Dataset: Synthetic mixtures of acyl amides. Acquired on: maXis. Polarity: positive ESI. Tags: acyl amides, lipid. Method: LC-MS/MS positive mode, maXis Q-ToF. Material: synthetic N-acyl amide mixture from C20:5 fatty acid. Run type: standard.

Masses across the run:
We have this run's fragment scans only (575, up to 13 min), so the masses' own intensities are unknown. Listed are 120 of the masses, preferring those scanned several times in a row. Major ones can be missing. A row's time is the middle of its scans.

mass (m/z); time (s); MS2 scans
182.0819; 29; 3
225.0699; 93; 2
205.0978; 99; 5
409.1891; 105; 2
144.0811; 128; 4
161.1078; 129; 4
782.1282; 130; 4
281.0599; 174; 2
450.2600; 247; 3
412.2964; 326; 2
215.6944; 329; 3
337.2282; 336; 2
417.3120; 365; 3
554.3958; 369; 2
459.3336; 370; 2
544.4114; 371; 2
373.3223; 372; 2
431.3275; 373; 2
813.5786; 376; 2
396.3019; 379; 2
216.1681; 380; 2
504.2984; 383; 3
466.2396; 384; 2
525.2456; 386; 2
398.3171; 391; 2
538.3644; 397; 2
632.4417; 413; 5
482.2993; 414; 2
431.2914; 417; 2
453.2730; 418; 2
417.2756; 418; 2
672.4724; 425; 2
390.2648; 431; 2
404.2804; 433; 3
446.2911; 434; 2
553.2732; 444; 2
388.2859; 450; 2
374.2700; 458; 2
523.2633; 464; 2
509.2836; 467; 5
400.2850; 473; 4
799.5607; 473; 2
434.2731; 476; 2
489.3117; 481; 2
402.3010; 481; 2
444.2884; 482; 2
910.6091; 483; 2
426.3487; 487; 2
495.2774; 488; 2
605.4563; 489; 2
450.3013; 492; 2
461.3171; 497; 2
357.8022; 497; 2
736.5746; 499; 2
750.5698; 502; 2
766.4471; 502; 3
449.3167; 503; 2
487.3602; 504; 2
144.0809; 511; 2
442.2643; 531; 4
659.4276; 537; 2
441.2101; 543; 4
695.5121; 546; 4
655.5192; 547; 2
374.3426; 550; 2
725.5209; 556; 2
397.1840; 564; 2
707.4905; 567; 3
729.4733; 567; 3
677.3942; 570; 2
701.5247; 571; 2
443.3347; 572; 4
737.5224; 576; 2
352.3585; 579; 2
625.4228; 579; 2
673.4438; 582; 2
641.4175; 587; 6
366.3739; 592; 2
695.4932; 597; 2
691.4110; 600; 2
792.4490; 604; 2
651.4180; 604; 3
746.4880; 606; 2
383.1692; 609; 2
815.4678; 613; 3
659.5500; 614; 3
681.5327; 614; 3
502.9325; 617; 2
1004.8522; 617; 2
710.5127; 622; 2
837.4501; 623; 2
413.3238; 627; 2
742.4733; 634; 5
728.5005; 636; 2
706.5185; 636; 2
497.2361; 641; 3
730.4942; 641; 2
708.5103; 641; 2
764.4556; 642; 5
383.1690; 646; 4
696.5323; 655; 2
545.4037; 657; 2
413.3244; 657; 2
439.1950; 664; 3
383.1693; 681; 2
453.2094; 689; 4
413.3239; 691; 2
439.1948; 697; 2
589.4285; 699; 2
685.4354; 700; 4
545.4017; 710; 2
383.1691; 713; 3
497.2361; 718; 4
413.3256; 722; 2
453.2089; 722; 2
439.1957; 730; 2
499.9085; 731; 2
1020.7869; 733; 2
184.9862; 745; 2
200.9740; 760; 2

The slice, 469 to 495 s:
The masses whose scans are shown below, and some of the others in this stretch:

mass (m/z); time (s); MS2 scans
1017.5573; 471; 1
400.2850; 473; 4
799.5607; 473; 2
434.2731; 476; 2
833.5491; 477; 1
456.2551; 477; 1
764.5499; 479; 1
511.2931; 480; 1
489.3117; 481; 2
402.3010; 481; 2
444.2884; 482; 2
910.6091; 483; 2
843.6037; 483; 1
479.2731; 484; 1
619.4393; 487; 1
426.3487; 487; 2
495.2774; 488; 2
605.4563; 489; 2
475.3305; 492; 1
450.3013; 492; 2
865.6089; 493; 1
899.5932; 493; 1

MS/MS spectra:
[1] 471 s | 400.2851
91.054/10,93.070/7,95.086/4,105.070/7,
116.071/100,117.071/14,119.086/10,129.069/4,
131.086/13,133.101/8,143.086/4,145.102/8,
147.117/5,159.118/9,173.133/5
The ion is C25H38NO3+. Confidence 0.99.
Annotated peaks:
  m/z 91.054 C7H7+
  m/z 93.070 C7H9+
  m/z 95.086 C7H11+
  m/z 105.070 C8H9+
  m/z 116.071 C5H10NO2+
  m/z 119.086 C9H11+
  m/z 131.086 C10H11+
  m/z 133.101 C10H13+
  m/z 143.086 C11H11+
  m/z 145.102 C11H13+
  m/z 147.117 C11H15+
  m/z 159.118 C12H15+
  m/z 173.133 C13H17+

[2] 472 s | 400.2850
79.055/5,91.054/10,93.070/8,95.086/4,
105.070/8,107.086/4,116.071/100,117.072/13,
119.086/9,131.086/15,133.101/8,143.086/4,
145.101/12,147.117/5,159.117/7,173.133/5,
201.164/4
The ion is C25H38NO3+. Confidence 0.99.
Annotated peaks:
  m/z 79.055 C6H7+
  m/z 91.054 C7H7+
  m/z 93.070 C7H9+
  m/z 95.086 C7H11+
  m/z 105.070 C8H9+
  m/z 107.086 C8H11+
  m/z 116.071 C5H10NO2+
  m/z 119.086 C9H11+
  m/z 131.086 C10H11+
  m/z 133.101 C10H13+
  m/z 143.086 C11H11+
  m/z 145.101 C11H13+
  m/z 147.117 C11H15+
  m/z 159.117 C12H15+
  m/z 173.133 C13H17+
  m/z 201.164 C15H21+

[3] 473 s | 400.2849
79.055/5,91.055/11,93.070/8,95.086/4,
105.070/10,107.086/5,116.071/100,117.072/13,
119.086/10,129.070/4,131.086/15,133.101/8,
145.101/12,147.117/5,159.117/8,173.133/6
The ion is C25H38NO3+. Confidence 0.99.
Annotated peaks:
  m/z 79.055 C6H7+
  m/z 91.055 C7H7+
  m/z 93.070 C7H9+
  m/z 95.086 C7H11+
  m/z 105.070 C8H9+
  m/z 107.086 C8H11+
  m/z 116.071 C5H10NO2+
  m/z 119.086 C9H11+
  m/z 129.070 C10H9+
  m/z 131.086 C10H11+
  m/z 133.101 C10H13+
  m/z 145.101 C11H13+
  m/z 147.117 C11H15+
  m/z 159.117 C12H15+
  m/z 173.133 C13H17+

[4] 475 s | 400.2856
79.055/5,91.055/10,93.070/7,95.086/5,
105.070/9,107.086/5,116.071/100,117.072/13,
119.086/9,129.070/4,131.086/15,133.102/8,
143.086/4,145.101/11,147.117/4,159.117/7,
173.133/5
The ion is C25H38NO3+. Confidence 0.99.
Annotated peaks:
  m/z 79.055 C6H7+
  m/z 91.055 C7H7+
  m/z 93.070 C7H9+
  m/z 95.086 C7H11+
  m/z 105.070 C8H9+
  m/z 107.086 C8H11+
  m/z 116.071 C5H10NO2+
  m/z 119.086 C9H11+
  m/z 129.070 C10H9+
  m/z 131.086 C10H11+
  m/z 133.102 C10H13+
  m/z 143.086 C11H11+
  m/z 145.101 C11H13+
  m/z 147.117 C11H15+
  m/z 159.117 C12H15+
  m/z 173.133 C13H17+

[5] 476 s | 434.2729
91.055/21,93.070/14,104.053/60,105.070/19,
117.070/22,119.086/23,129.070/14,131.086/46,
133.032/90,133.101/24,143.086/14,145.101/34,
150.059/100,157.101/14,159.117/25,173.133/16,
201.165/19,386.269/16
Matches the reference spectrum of FA 20:5 amide of methionine: C25H39NO3S, ion [M+H]+. Class: N-acyl amide.
Annotated peaks:
  m/z 91.055 C7H7+
  m/z 93.070 C7H9+
  m/z 104.053 C4H10NS+
  m/z 105.070 C8H9+
  m/z 117.070 C9H9+
  m/z 119.086 C9H11+
  m/z 129.070 C10H9+
  m/z 131.086 C10H11+
  m/z 133.032 C5H9O2S+
  m/z 133.101 C10H13+
  m/z 143.086 C11H11+
  m/z 145.101 C11H13+
  m/z 150.059 C5H12NO2S+
  m/z 157.101 C12H13+
  m/z 159.117 C12H15+
  m/z 173.133 C13H17+
  m/z 201.165 C15H21+
  m/z 386.269 C24H36NO3+

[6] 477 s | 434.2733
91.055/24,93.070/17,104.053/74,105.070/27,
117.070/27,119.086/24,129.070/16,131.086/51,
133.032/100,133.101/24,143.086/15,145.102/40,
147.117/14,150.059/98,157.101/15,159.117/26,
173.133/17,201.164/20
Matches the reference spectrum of FA 20:5 amide of methionine: C25H39NO3S, ion [M+H]+. Compound class: N-acyl amide.
Annotated peaks:
  m/z 91.055 C7H7+
  m/z 93.070 C7H9+
  m/z 104.053 C4H10NS+
  m/z 105.070 C8H9+
  m/z 117.070 C9H9+
  m/z 119.086 C9H11+
  m/z 129.070 C10H9+
  m/z 131.086 C10H11+
  m/z 133.032 C5H9O2S+
  m/z 133.101 C10H13+
  m/z 143.086 C11H11+
  m/z 145.102 C11H13+
  m/z 147.117 C11H15+
  m/z 150.059 C5H12NO2S+
  m/z 157.101 C12H13+
  m/z 159.117 C12H15+
  m/z 173.133 C13H17+
  m/z 201.164 C15H21+

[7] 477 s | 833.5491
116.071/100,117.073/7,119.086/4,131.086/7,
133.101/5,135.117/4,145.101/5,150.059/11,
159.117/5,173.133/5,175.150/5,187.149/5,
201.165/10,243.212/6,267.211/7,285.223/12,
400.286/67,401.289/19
Small ions: 173.133 C13H17+, 159.117 C12H15+, 133.101 C10H13+, 131.086 C10H11+, 116.071 C5H10NO2+.

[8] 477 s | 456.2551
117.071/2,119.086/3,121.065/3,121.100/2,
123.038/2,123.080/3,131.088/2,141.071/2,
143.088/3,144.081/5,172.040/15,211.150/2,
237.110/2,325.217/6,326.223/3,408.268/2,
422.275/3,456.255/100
Elutes with scan 5, and the two masses fit one molecule, C25H39NO3S, as [M+H]+ there and [M+Na]+ here. So this ion is probably C25H39NNaO3S+.
Annotated peaks:
  m/z 119.086 C9H11+
  m/z 121.065 C8H9O+
  m/z 123.080 C8H11O+
  m/z 144.081 C10H10N+
  m/z 211.150 C11H24NaS+
  m/z 456.255 C25H39NNaO3S+ precursor

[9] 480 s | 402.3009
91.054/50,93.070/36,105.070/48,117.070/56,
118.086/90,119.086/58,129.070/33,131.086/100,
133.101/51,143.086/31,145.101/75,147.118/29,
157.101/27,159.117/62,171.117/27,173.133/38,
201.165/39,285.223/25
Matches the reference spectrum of FA 20:5 amide of valine: C25H39NO3, ion [M+H]+. The chain is known only by its carbons and double bonds. Belongs to N-acyl amide.
Annotated peaks:
  m/z 91.054 C7H7+
  m/z 93.070 C7H9+
  m/z 105.070 C8H9+
  m/z 117.070 C9H9+
  m/z 118.086 C5H12NO2+
  m/z 119.086 C9H11+
  m/z 129.070 C10H9+
  m/z 131.086 C10H11+
  m/z 133.101 C10H13+
  m/z 143.086 C11H11+
  m/z 145.101 C11H13+
  m/z 147.118 C11H15+
  m/z 157.101 C12H13+
  m/z 159.117 C12H15+
  m/z 171.117 C13H15+
  m/z 173.133 C13H17+
  m/z 201.165 C15H21+
  m/z 285.223 C20H29O+

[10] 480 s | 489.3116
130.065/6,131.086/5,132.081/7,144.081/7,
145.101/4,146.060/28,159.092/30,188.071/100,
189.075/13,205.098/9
[M+H]+ of FA 20:5 amide of tryptophan, C31H40N2O3; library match, given at the level the spectrum supports. The chain is known only by its carbons and double bonds. Class: N-acyl amide.
Annotated peaks:
  m/z 130.065 C9H8N+
  m/z 131.086 C10H11+
  m/z 132.081 C9H10N+
  m/z 144.081 C10H10N+
  m/z 145.101 C11H13+
  m/z 146.060 C9H8NO+
  m/z 159.092 C10H11N2+
  m/z 188.071 C11H10NO2+
  m/z 205.098 C11H13N2O2+

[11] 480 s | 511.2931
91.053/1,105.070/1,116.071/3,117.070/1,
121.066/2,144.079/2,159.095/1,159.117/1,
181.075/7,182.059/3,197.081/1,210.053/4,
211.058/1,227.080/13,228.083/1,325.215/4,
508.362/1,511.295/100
Comes out with scan 10, and the two masses fit one molecule, C31H40N2O3, as [M+H]+ there and [M+Na]+ here. A weak lead: FA 20:5 amide of tryptophan, C31H40N2O3, [M+Na]+. Another ion of the same compound would help confirm this. Confidence 0.64.
Annotated peaks:
  m/z 105.070 C8H9+
  m/z 116.071 C5H10NO2+
  m/z 117.070 C9H9+
  m/z 144.079 C8H11NNa+
  m/z 159.117 C12H15+
  m/z 181.075 C10H10N2Na+
  m/z 182.059 C10H9NNaO+
  m/z 210.053 C11H9NNaO2+
  m/z 227.080 C11H12N2NaO2+
  m/z 325.215 C20H30NaO2+
  m/z 511.295 C31H40N2NaO3+ precursor

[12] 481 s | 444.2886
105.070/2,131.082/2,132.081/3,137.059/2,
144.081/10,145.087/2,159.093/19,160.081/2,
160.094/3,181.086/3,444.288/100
Small ions: 159.093 C10H11N2+, 144.081 C10H10N+, 132.081 C9H10N+, 131.082 C5H11N2O2+, 105.070 C8H9+. Commonly read as 159.093 (tryptophan immonium), though other structures fit.

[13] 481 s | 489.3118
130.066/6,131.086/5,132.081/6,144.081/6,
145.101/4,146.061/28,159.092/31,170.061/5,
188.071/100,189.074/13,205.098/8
[M+H]+ of FA 20:5 amide of tryptophan, C31H40N2O3; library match, given at the level the spectrum supports. Class: N-acyl amide.
Annotated peaks:
  m/z 130.066 C9H8N+
  m/z 131.086 C10H11+
  m/z 132.081 C9H10N+
  m/z 144.081 C10H10N+
  m/z 145.101 C11H13+
  m/z 146.061 C9H8NO+
  m/z 159.092 C10H11N2+
  m/z 170.061 C11H8NO+
  m/z 188.071 C11H10NO2+
  m/z 205.098 C11H13N2O2+

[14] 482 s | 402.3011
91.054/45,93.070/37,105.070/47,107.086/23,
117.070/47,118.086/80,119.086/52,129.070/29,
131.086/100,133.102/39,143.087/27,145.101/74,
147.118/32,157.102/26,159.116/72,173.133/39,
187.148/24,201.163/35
C25H40NO3+; most likely C25H39NO3 as [M+H]+. No structure assigned. Confidence 0.80. Likely class: Carboxylic acids and derivatives.
Annotated peaks:
  m/z 91.054 C7H7+
  m/z 93.070 C7H9+
  m/z 105.070 C8H9+
  m/z 107.086 C8H11+
  m/z 117.070 C9H9+
  m/z 118.086 C5H12NO2+
  m/z 119.086 C9H11+
  m/z 129.070 C10H9+
  m/z 131.086 C10H11+
  m/z 133.102 C10H13+
  m/z 143.087 C11H11+
  m/z 145.101 C11H13+
  m/z 147.118 C11H15+
  m/z 157.102 C12H13+
  m/z 159.116 C12H15+
  m/z 173.133 C13H17+
  m/z 187.148 C14H19+
  m/z 201.163 C15H21+

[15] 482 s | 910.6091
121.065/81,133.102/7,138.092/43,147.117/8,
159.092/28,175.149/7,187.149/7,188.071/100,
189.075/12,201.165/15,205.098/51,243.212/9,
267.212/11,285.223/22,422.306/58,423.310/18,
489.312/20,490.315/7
Small ions: 159.092 C10H11N2+, 147.117 C11H15+, 138.092 C8H12NO+, 133.102 C10H13+, 121.065 C8H9O+. Commonly read as 159.092 (tryptophan immonium), though other structures fit.

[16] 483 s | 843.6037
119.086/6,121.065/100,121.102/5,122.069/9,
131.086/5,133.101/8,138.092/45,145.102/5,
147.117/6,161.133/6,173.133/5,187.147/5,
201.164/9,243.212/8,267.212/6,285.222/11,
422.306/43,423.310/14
Small ions: 161.133 C12H17+, 147.117 C11H15+, 138.092 C8H12NO+, 133.101 C10H13+, 131.086 C10H11+, 121.065 C8H9O+, 119.086 C9H11+.

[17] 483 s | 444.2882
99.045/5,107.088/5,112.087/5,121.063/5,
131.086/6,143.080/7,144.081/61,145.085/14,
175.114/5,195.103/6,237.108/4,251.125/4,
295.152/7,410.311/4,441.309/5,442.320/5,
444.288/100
Small ions: 144.081 C10H10N+, 131.086 C10H11+, 112.087 C5H10N3+.

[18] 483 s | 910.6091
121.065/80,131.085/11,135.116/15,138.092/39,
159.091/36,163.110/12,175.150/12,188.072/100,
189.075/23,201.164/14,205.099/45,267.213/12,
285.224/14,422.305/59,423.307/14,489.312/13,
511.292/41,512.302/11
Small ions: 131.085 C10H11+, 121.065 C8H9O+.

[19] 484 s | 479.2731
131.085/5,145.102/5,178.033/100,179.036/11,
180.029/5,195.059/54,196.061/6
Small ions: 145.102 C11H13+, 131.085 C10H11+.

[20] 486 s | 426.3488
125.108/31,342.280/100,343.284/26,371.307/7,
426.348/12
Tentative composition C27H44N3O+. Confidence 0.89.
Annotated peaks:
  m/z 125.108 C7H13N2+
  m/z 342.280 C23H36NO+
  m/z 371.307 C24H39N2O+
  m/z 426.348 C27H44N3O+ precursor

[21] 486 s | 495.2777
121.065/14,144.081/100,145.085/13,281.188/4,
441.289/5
Small ions: 144.081 C10H10N+, 121.065 C8H9O+.

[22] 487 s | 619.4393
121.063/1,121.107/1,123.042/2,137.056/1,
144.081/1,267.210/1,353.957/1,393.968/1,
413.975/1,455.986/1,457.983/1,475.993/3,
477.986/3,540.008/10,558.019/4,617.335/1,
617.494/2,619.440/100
Small ions: 144.081 C10H10N+.

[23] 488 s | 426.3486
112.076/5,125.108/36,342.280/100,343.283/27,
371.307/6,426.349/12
Tentative composition C27H44N3O+. Confidence 0.89.
Annotated peaks:
  m/z 112.076 C6H10NO+
  m/z 125.108 C7H13N2+
  m/z 342.280 C23H36NO+
  m/z 371.307 C24H39N2O+
  m/z 426.349 C27H44N3O+ precursor

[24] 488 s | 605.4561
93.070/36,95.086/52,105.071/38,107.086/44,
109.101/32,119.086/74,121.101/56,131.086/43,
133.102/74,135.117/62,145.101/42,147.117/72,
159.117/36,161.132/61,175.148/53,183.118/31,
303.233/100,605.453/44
Tentative composition C40H61O4+. Confidence 0.80.
Annotated peaks:
  m/z 93.070 C7H9+
  m/z 95.086 C7H11+
  m/z 105.071 C8H9+
  m/z 107.086 C8H11+
  m/z 109.101 C8H13+
  m/z 119.086 C9H11+
  m/z 121.101 C9H13+
  m/z 131.086 C10H11+
  m/z 133.102 C10H13+
  m/z 135.117 C10H15+
  m/z 145.101 C11H13+
  m/z 147.117 C11H15+
  m/z 159.117 C12H15+
  m/z 161.132 C12H17+
  m/z 175.148 C13H19+
  m/z 183.118 C14H15+
  m/z 303.233 C20H31O2+
  m/z 605.453 C40H61O4+ precursor

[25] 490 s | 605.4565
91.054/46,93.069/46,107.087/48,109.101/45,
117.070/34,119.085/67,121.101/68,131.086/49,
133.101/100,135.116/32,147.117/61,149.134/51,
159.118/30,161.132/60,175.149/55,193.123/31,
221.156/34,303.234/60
Tentative composition C40H61O4+. Confidence 0.80.
Annotated peaks:
  m/z 91.054 C7H7+
  m/z 93.069 C7H9+
  m/z 107.087 C8H11+
  m/z 109.101 C8H13+
  m/z 117.070 C9H9+
  m/z 119.085 C9H11+
  m/z 121.101 C9H13+
  m/z 131.086 C10H11+
  m/z 133.101 C10H13+
  m/z 147.117 C11H15+
  m/z 149.134 C11H17+
  m/z 161.132 C12H17+
  m/z 175.149 C13H19+
  m/z 193.123 C12H17O2+
  m/z 303.234 C20H31O2+

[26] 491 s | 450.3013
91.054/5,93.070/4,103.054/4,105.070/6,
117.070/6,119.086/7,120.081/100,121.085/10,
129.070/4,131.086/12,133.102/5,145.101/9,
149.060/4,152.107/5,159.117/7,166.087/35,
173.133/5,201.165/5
C29H39NO3, seen as [M+H]+: FA 20:5 amide of phenylalanine. Class: N-acyl amide.
Annotated peaks:
  m/z 91.054 C7H7+
  m/z 93.070 C7H9+
  m/z 103.054 C8H7+
  m/z 105.070 C8H9+
  m/z 117.070 C9H9+
  m/z 119.086 C9H11+
  m/z 120.081 C8H10N+
  m/z 129.070 C10H9+
  m/z 131.086 C10H11+
  m/z 133.102 C10H13+
  m/z 145.101 C11H13+
  m/z 149.060 C9H9O2+
  m/z 159.117 C12H15+
  m/z 166.087 C9H12NO2+
  m/z 173.133 C13H17+
  m/z 201.165 C15H21+

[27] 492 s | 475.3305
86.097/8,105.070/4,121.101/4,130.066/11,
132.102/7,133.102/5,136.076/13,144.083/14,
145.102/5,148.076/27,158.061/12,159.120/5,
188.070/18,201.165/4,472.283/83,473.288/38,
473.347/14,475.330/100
Small ions: 145.102 C11H13+, 133.102 C10H13+, 121.101 C9H13+, 105.070 C8H9+, 86.097 C5H12N+.

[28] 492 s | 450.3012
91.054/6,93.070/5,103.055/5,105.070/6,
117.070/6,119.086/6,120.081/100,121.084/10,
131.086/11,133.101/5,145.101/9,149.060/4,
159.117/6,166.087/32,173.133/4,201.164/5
FA 20:5 amide of phenylalanine, C29H39NO3, [M+H]+ (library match). Compound class: N-acyl amide.
Annotated peaks:
  m/z 91.054 C7H7+
  m/z 93.070 C7H9+
  m/z 103.055 C8H7+
  m/z 105.070 C8H9+
  m/z 117.070 C9H9+
  m/z 119.086 C9H11+
  m/z 120.081 C8H10N+
  m/z 131.086 C10H11+
  m/z 133.101 C10H13+
  m/z 145.101 C11H13+
  m/z 149.060 C9H9O2+
  m/z 159.117 C12H15+
  m/z 166.087 C9H12NO2+
  m/z 173.133 C13H17+
  m/z 201.164 C15H21+

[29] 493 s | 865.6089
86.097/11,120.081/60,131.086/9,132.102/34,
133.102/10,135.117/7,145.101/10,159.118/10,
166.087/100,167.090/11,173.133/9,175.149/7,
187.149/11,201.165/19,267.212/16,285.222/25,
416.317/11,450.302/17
Small ions: 173.133 C13H17+, 159.118 C12H15+, 145.101 C11H13+, 135.117 C10H15+, 133.102 C10H13+, 132.102 C6H14NO2+, 131.086 C10H11+, 120.081 C8H10N+, 86.097 C5H12N+. Commonly read as 120.081 (phenylalanine immonium), though other structures fit.

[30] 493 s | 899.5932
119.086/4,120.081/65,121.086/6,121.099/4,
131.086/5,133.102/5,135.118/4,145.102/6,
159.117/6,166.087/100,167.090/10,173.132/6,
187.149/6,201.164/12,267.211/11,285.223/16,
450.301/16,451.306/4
Comes out with scan 26, and the two masses fit one molecule, C29H39NO3, as [M+H]+ there and [2M+H]+ here. A weak lead: FA 20:5 amide of phenylalanine, C29H39NO3, [2M+H]+. Another ion of the same compound would help confirm this. Confidence 0.54.
Annotated peaks:
  m/z 119.086 C9H11+
  m/z 120.081 C8H10N+
  m/z 131.086 C10H11+
  m/z 133.102 C10H13+
  m/z 135.118 C10H15+
  m/z 145.102 C11H13+
  m/z 159.117 C12H15+
  m/z 166.087 C9H12NO2+
  m/z 173.132 C13H17+
  m/z 187.149 C14H19+
  m/z 201.164 C15H21+
  m/z 267.211 C20H27+
  m/z 285.223 C20H29O+
  m/z 450.301 C29H40NO3+

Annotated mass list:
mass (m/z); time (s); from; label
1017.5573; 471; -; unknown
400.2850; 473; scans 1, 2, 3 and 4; C25H38NO3+
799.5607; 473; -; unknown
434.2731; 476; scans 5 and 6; putatively FA 20:5 amide of methionine, C25H39NO3S [M+H]+
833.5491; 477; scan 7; unknown
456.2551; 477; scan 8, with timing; probably [M+Na]+ of the molecule that gives 434.2731 (putatively FA 20:5 amide of methionine)
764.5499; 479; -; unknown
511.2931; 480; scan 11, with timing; probably [M+Na]+ of the molecule that gives 489.3117 (putatively FA 20:5 amide of tryptophan)
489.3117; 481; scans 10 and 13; putatively FA 20:5 amide of tryptophan, C31H40N2O3 [M+H]+
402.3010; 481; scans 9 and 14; putatively FA 20:5 amide of valine, C25H39NO3 [M+H]+
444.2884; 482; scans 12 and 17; unknown
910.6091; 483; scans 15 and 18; unknown
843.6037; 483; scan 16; unknown
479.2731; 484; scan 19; unknown
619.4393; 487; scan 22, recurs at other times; unknown (perhaps background, or a peak's tail)
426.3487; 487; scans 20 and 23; tentatively C27H44N3O+
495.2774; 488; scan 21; unknown
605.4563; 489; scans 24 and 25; tentatively C40H61O4+
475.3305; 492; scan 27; unknown
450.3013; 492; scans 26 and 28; putatively FA 20:5 amide of phenylalanine, C29H39NO3 [M+H]+
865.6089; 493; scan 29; unknown
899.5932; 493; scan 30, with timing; probably [2M+H]+ of the molecule that gives 450.3013 (putatively FA 20:5 amide of phenylalanine)

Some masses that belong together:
- At 476 s, 2 masses probably come from one molecule, putatively FA 20:5 amide of methionine (C25H39NO3S): 434.2731 [M+H]+ and 456.2551 [M+Na]+.
- At 481 s, 2 masses probably come from one molecule, putatively FA 20:5 amide of tryptophan (C31H40N2O3): 489.3117 [M+H]+ and 511.2931 [M+Na]+.
- At 492 s, 2 masses probably come from one molecule, putatively FA 20:5 amide of phenylalanine (C29H39NO3): 450.3013 [M+H]+ and 899.5932 [2M+H]+.